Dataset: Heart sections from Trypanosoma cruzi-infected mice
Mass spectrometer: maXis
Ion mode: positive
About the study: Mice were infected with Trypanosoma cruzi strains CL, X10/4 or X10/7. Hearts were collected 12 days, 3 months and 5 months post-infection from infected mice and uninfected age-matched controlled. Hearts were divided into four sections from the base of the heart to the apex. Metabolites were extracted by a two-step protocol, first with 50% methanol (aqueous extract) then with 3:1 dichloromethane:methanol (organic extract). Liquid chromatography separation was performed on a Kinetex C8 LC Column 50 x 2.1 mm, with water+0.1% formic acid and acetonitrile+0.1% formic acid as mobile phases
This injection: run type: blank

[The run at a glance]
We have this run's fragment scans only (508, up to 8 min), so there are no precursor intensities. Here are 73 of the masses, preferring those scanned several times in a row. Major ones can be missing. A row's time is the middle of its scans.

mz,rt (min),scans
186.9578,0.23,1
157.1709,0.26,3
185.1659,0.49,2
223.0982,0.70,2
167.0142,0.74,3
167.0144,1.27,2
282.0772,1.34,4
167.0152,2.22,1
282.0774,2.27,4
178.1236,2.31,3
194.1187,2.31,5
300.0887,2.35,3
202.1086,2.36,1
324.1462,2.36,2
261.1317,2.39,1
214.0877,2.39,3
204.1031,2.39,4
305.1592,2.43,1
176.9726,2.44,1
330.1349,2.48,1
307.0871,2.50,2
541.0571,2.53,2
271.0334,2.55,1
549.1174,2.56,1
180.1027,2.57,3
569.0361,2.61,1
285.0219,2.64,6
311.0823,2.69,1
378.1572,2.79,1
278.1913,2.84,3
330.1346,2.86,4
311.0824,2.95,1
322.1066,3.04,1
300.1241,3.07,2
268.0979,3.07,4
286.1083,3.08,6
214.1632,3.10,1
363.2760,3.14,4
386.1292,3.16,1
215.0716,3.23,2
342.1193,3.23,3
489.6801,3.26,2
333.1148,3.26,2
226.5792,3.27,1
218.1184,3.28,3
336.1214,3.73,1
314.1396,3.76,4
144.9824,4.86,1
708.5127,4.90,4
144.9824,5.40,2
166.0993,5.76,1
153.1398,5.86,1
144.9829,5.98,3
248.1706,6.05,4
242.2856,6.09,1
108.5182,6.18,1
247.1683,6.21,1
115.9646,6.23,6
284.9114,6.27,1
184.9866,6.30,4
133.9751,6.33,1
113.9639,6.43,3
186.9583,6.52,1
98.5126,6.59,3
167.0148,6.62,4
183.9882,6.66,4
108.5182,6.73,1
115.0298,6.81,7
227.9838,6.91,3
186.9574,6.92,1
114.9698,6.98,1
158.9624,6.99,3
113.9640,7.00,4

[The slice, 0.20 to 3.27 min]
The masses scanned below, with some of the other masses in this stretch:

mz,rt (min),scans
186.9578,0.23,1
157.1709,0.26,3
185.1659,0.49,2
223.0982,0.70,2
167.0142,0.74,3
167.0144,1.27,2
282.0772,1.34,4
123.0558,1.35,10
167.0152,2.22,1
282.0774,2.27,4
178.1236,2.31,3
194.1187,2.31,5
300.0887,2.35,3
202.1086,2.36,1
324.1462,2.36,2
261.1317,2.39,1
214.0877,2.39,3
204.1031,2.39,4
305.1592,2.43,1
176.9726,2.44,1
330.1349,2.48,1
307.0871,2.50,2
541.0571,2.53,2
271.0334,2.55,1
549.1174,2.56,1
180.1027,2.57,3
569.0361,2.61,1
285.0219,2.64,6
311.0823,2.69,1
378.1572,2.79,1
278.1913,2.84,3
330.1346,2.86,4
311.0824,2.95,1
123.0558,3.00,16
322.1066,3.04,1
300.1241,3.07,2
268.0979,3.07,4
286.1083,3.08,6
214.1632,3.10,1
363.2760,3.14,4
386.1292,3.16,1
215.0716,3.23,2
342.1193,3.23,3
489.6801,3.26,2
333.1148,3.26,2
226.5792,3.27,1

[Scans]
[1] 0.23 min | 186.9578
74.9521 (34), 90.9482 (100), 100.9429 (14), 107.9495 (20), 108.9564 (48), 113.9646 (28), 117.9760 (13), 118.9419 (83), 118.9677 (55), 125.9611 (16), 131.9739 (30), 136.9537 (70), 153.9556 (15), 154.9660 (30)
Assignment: Reads as inorganic or metal-containing ion. This scan alone may not settle the call.

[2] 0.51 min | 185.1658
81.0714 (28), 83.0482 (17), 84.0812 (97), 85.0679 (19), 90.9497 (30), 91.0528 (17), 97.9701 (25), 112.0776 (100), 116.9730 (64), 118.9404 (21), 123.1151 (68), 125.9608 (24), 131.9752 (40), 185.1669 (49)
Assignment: Tentative composition C10H21N2O+. This scan alone may not settle the call. Much of the strong signal is not assigned to this ion.

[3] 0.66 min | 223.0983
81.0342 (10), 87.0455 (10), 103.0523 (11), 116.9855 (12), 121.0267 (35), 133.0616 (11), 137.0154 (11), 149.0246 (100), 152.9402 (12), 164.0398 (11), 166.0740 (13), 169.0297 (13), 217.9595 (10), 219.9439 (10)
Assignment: Tentative composition C12H15O4+. This scan alone may not settle the call. Much of the strong signal is not assigned to this ion.

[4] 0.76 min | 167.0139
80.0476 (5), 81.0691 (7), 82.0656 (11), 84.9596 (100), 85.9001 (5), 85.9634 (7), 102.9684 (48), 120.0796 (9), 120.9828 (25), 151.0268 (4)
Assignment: Reads as inorganic or metal-containing ion.

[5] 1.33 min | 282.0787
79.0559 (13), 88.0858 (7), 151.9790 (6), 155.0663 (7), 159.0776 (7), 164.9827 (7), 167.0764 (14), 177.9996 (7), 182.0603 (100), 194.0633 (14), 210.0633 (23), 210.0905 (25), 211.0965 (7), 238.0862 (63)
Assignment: Low-mass fragments fit 88.0858 C3H10N3+, 79.0559 C6H7+. No confident formula. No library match.

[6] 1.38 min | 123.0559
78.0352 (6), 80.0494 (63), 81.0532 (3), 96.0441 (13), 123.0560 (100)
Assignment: [M+H]+ of C6H6N2O, probably Nicotinamide, NC(=O)c1cccnc1.
Fragment ions: 78.0352 = C5H4N+ (CH3NO lost); 80.0494 = C5H6N+ (HNCO lost); 96.0441 = C5H6NO+ (HCN lost); 123.0560 = C6H7N2O+ (precursor)
Structure candidates for C6H6N2O [M+H]+, most likely first: Nicotinamide, NC(=O)c1cccnc1: 0.90; other: 0.10

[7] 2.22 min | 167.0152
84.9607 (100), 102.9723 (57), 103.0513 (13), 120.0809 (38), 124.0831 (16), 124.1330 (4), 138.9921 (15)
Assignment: Reads as inorganic or metal-containing ion.

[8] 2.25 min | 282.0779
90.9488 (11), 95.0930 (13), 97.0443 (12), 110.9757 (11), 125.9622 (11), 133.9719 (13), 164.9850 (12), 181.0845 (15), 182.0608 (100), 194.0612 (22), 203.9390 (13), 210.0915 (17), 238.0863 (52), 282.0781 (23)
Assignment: Tentative composition C16H12NO4+. This scan alone may not settle the call.
Fragment ions: 182.0608 = C12H8NO+; 194.0612 = C13H8NO+ (C3H4O3 lost); 210.0915 = C14H12NO+ (C2O3 lost); 238.0863 = C15H12NO2+ (CO2 lost); 282.0781 = C16H12NO4+ (precursor)

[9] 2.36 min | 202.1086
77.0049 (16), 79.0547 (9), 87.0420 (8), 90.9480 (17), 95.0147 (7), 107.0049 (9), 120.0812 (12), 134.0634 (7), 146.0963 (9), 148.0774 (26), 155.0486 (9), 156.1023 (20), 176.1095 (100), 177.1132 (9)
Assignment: Losses from the precursor: CH2O2 to 156.1023, 3 H2O to 148.0774. Low-mass fragments fit 79.0547 C6H7+. No confident formula. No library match.

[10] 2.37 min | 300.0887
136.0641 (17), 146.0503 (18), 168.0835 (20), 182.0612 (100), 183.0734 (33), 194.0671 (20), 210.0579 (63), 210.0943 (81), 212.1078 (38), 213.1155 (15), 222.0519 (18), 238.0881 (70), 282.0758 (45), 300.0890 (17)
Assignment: Tentative composition C16H14NO5+. This scan alone may not settle the call.

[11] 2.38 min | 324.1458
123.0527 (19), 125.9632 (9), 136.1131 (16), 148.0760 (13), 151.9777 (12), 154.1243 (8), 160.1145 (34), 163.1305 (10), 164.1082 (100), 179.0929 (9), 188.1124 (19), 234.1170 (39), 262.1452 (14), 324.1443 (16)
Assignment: Low-mass fragments fit 154.1243 C9H16NO+, 136.1131 C9H14N+. No confident formula. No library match.

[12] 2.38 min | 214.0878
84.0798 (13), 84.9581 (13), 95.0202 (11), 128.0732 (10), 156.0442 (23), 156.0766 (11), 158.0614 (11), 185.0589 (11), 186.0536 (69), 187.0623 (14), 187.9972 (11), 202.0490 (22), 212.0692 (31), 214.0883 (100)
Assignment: Ranked ion formulas (unconfirmed): C13H12NO2+ 0.62. Assuming C13H12NO2+: assigned product ions: 186.0536 C11H8NO2+, 185.0589 C12H9O2+, 158.0614 C10H8NO+, 156.0442 C10H6NO+. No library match.

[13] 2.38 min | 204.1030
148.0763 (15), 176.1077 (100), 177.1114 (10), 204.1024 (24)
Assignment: Likely formula C12H13NO2 ([M+H]+, ion C12H14NO2+). Class: Indoles and derivatives.
Fragment ions: 148.0763 = C9H10NO+ (C3H4O lost); 176.1077 = C11H14NO+ (CO lost); 204.1024 = C12H14NO2+ (precursor)
Structure candidates for C12H13NO2 [M+H]+, most likely first: 1-ethyl-5-hydroxy-2-methylindole-3-carbaldehyde, CCn1c(C)c(C=O)c2cc(O)ccc21: 0.37; other: 0.63

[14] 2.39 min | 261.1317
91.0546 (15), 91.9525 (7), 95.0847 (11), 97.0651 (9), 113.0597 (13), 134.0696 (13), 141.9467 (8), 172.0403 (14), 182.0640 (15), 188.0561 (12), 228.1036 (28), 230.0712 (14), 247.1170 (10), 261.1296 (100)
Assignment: Low-mass fragments fit 91.0546 C7H7+. Commonly read as 91.0546 (benzyl or tropylium), though other structures fit. No confident formula. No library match.

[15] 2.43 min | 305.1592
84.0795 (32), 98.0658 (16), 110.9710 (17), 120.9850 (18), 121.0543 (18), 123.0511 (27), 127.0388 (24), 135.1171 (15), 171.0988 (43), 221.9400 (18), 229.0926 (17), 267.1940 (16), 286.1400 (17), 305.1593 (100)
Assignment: Low-mass fragments fit 135.1171 C10H15+, 84.0795 C5H10N+. Commonly read as 84.0795 (lysine or pipecolate immonium), though other structures fit. No confident formula. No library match.

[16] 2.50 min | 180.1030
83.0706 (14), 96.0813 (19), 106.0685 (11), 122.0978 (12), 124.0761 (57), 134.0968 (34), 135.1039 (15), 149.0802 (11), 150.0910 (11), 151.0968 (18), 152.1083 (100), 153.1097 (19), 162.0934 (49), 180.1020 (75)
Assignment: Likely formula C10H13NO2 ([M+H]+, ion C10H14NO2+). This scan alone may not settle the call.
Fragment ions: 96.0813 = C6H10N+ (C4H4O2 lost); 122.0978 = C8H12N+ (C2H2O2 lost); 124.0761 = C7H10NO+ (C3H4O lost); 134.0968 = C9H12N+ (CH2O2 lost); 150.0910 = C9H12NO+ (CH2O lost); 152.1083 = C9H14NO+ (CO lost); 180.1020 = C10H14NO2+ (precursor)
Structure candidates for C10H13NO2 [M+H]+, most likely first: fusaric acid, CCCCc1ccc(C(=O)O)nc1: 0.10; Maltoxazine, O=C1CCC2=C1N1CCCC1OC2: 0.03; other: 0.87

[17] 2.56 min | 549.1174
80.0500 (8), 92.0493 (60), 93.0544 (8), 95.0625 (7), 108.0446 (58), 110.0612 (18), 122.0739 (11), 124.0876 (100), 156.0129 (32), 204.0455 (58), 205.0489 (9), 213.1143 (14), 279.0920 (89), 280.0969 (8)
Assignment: Low-mass fragments fit 80.0500 C5H6N+. Ranked ion formulas (unconfirmed): C24H25N2O11S+ 0.08. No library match.

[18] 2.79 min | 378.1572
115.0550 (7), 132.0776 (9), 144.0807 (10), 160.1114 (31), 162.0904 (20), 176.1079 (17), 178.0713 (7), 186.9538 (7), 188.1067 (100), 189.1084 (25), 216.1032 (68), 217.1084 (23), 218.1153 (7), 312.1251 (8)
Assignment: Tentative composition C19H24NO7+. This scan alone may not settle the call.
Fragment ions: 115.0550 = C9H7+; 144.0807 = C10H10N+; 160.1114 = C11H14N+; 162.0904 = C10H12NO+; 176.1079 = C11H14NO+; 178.0713 = C6H12NO5+; 188.1067 = C12H14NO+; 216.1032 = C13H14NO2+; 312.1251 = C18H18NO4+

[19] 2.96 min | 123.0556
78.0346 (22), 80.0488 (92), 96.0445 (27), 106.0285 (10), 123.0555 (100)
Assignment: [M+H]+ of C6H6N2O, probably Nicotinamide, NC(=O)c1cccnc1. Class: Pyridines and derivatives.
Fragment ions: 78.0346 = C5H4N+ (CH3NO lost); 80.0488 = C5H6N+ (HNCO lost); 96.0445 = C5H6NO+ (HCN lost); 106.0285 = C6H4NO+ (NH3 lost); 123.0555 = C6H7N2O+ (precursor)
Structure candidates for C6H6N2O [M+H]+, most likely first: Nicotinamide, NC(=O)c1cccnc1: 0.90; other: 0.10

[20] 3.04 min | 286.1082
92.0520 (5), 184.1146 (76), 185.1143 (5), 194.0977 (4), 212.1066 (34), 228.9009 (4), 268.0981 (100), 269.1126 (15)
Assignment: Losses from the precursor: H2O to 268.0981, C2H2O3 to 212.1066. Ranked ion formulas (unconfirmed): C11H21NNaO4S+ 0.33. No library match.

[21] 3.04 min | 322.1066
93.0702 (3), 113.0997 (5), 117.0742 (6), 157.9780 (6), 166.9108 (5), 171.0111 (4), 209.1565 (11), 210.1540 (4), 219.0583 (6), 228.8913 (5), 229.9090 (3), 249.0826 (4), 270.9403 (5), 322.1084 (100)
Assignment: Ion formula C17H17NNaO4+; adduct and structure open. Another ion of the same compound would help confirm this.

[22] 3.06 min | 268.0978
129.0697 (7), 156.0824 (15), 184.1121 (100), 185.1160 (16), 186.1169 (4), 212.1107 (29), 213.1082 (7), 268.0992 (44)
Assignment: Tentative composition C16H14NO3+. May be an in-source fragment.
Fragment ions: 129.0697 = C10H9+; 156.0824 = C11H10N+; 184.1121 = C13H14N+ (C3O3 lost); 268.0992 = C16H14NO3+ (precursor)

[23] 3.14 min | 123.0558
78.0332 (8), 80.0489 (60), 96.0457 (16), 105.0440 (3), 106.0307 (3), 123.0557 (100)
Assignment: [M+H]+ of C6H6N2O, probably Nicotinamide, NC(=O)c1cccnc1.
Fragment ions: 78.0332 = C5H4N+ (CH3NO lost); 80.0489 = C5H6N+ (HNCO lost); 96.0457 = C5H6NO+ (HCN lost); 105.0440 = C6H5N2+ (H2O lost); 123.0557 = C6H7N2O+ (precursor)
Structure candidates for C6H6N2O [M+H]+, most likely first: Nicotinamide, NC(=O)c1cccnc1: 0.89; other: 0.11

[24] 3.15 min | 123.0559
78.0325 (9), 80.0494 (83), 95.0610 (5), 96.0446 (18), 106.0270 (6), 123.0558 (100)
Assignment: [M+H]+ of C6H6N2O, probably Nicotinamide, NC(=O)c1cccnc1. Class: Pyridines and derivatives.
Fragment ions: 78.0325 = C5H4N+ (CH3NO lost); 80.0494 = C5H6N+ (HNCO lost); 95.0610 = C5H7N2+ (CO lost); 96.0446 = C5H6NO+ (HCN lost); 123.0558 = C6H7N2O+ (precursor)
Structure candidates for C6H6N2O [M+H]+, most likely first: Nicotinamide, NC(=O)c1cccnc1: 0.90; other: 0.10

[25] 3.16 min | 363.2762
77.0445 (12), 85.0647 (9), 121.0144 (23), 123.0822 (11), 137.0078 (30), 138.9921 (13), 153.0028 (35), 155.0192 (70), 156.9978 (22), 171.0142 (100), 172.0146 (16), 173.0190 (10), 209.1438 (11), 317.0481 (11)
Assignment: Low-mass fragments fit 123.0822 C8H11O+. No confident formula. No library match.

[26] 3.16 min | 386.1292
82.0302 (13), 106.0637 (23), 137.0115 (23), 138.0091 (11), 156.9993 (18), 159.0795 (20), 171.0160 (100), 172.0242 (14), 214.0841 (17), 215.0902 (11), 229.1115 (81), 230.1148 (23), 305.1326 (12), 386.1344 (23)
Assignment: Ion formula C18H20N5O3S+; adduct and structure open. This scan alone may not settle the call.

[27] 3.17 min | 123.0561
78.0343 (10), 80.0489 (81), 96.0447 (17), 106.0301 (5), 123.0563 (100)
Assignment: [M+H]+ of C6H6N2O, probably Nicotinamide, NC(=O)c1cccnc1.
Fragment ions: 78.0343 = C5H4N+ (CH3NO lost); 80.0489 = C5H6N+ (HNCO lost); 96.0447 = C5H6NO+ (HCN lost); 106.0301 = C6H4NO+ (NH3 lost); 123.0563 = C6H7N2O+ (precursor)
Structure candidates for C6H6N2O [M+H]+, most likely first: Nicotinamide, NC(=O)c1cccnc1: 0.90; other: 0.10

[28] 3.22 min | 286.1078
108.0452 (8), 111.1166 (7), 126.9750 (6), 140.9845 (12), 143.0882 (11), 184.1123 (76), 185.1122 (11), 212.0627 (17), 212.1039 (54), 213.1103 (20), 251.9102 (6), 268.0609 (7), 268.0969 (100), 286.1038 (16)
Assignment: [M+H]+ of C16H15NO4, probably Coumarin 343, O=C(O)c1cc2cc3c4c(c2oc1=O)CCCN4CCC3.
Fragment ions: 108.0452 = C6H6NO+; 184.1123 = C13H14N+; 268.0969 = C16H14NO3+ (H2O lost)
Structure candidates for C16H15NO4 [M+H]+, most likely first: Coumarin 343, O=C(O)c1cc2cc3c4c(c2oc1=O)CCCN4CCC3: 0.79; other: 0.21

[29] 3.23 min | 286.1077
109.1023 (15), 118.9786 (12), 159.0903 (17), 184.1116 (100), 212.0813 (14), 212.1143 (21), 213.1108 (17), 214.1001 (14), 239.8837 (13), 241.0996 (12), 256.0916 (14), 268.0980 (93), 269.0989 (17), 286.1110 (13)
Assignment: [M+H]+ of C16H15NO4; best candidate, uncertain: Coumarin 343, O=C(O)c1cc2cc3c4c(c2oc1=O)CCCN4CCC3.
Fragment ions: 184.1116 = C13H14N+; 268.0980 = C16H14NO3+ (H2O lost); 286.1110 = C16H16NO4+ (precursor)
Structure candidates for C16H15NO4 [M+H]+, most likely first: Coumarin 343, O=C(O)c1cc2cc3c4c(c2oc1=O)CCCN4CCC3: 0.52; other: 0.48

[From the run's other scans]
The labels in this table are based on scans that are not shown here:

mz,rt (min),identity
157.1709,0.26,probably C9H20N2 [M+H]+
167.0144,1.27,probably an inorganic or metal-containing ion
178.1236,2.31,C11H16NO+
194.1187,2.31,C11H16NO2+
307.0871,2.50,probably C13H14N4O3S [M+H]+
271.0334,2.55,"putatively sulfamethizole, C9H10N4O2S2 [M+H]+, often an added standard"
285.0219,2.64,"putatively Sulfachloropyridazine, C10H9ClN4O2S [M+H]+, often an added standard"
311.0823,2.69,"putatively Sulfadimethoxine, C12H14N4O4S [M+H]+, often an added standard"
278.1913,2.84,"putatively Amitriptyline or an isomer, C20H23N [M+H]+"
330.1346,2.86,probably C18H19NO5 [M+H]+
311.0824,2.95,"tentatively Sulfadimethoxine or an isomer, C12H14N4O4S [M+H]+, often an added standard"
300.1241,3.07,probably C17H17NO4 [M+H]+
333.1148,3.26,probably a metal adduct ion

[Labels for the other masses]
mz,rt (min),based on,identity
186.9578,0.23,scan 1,probably an inorganic or metal-containing ion
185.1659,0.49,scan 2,tentatively C10H21N2O+ (the spectrum may be mixed)
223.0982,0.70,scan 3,tentatively C12H15O4+ (the spectrum may be mixed)
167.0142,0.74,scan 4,probably an inorganic or metal-containing ion
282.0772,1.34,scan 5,unknown
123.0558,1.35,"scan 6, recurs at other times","likely Nicotinamide, C6H6N2O [M+H]+ (perhaps background, or a peak's tail)"
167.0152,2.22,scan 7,probably an inorganic or metal-containing ion
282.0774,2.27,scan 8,tentatively C16H12NO4+
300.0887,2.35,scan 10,tentatively C16H14NO5+
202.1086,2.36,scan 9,unknown
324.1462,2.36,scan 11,unknown
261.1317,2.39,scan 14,unknown
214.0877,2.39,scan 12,unknown
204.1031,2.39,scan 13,probably C12H13NO2 [M+H]+
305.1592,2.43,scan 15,unknown
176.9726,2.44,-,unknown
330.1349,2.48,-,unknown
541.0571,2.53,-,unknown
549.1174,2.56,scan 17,unknown
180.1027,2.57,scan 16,probably C10H13NO2 [M+H]+
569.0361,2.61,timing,"probably [2M+H]+ of the molecule that gives 285.0219 (putatively Sulfachloropyridazine), often an added standard"
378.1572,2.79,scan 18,tentatively C19H24NO7+
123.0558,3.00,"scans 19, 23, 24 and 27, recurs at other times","likely Nicotinamide, C6H6N2O [M+H]+ (perhaps background, or a peak's tail)"
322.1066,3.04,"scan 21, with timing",probably [M+Na]+ of the molecule that gives 300.1241 (C17H17NO4)
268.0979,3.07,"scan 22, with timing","probably [M+H-H2O]+ of the molecule that gives 286.1083 (likely Coumarin 343), usually a lab contaminant"
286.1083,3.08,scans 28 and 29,"likely Coumarin 343, C16H15NO4 [M+H]+, usually a lab contaminant"
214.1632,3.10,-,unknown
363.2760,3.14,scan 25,unknown
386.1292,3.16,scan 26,probably C18H20N5O3S+
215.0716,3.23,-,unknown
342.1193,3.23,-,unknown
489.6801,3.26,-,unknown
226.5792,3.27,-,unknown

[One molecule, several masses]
- At 2.64 min, 2 masses probably come from one molecule, putatively Sulfachloropyridazine (C10H9ClN4O2S), often an added standard: 285.0219 [M+H]+ and 569.0361 [2M+H]+.
- At 3.07 min, 2 masses probably come from one molecule, C17H17NO4: 300.1241 [M+H]+ and 322.1066 [M+Na]+.
- At 3.08 min, 2 masses probably come from one molecule, likely Coumarin 343 (C16H15NO4), usually a lab contaminant: 286.1083 [M+H]+ and 268.0979 [M+H-H2O]+.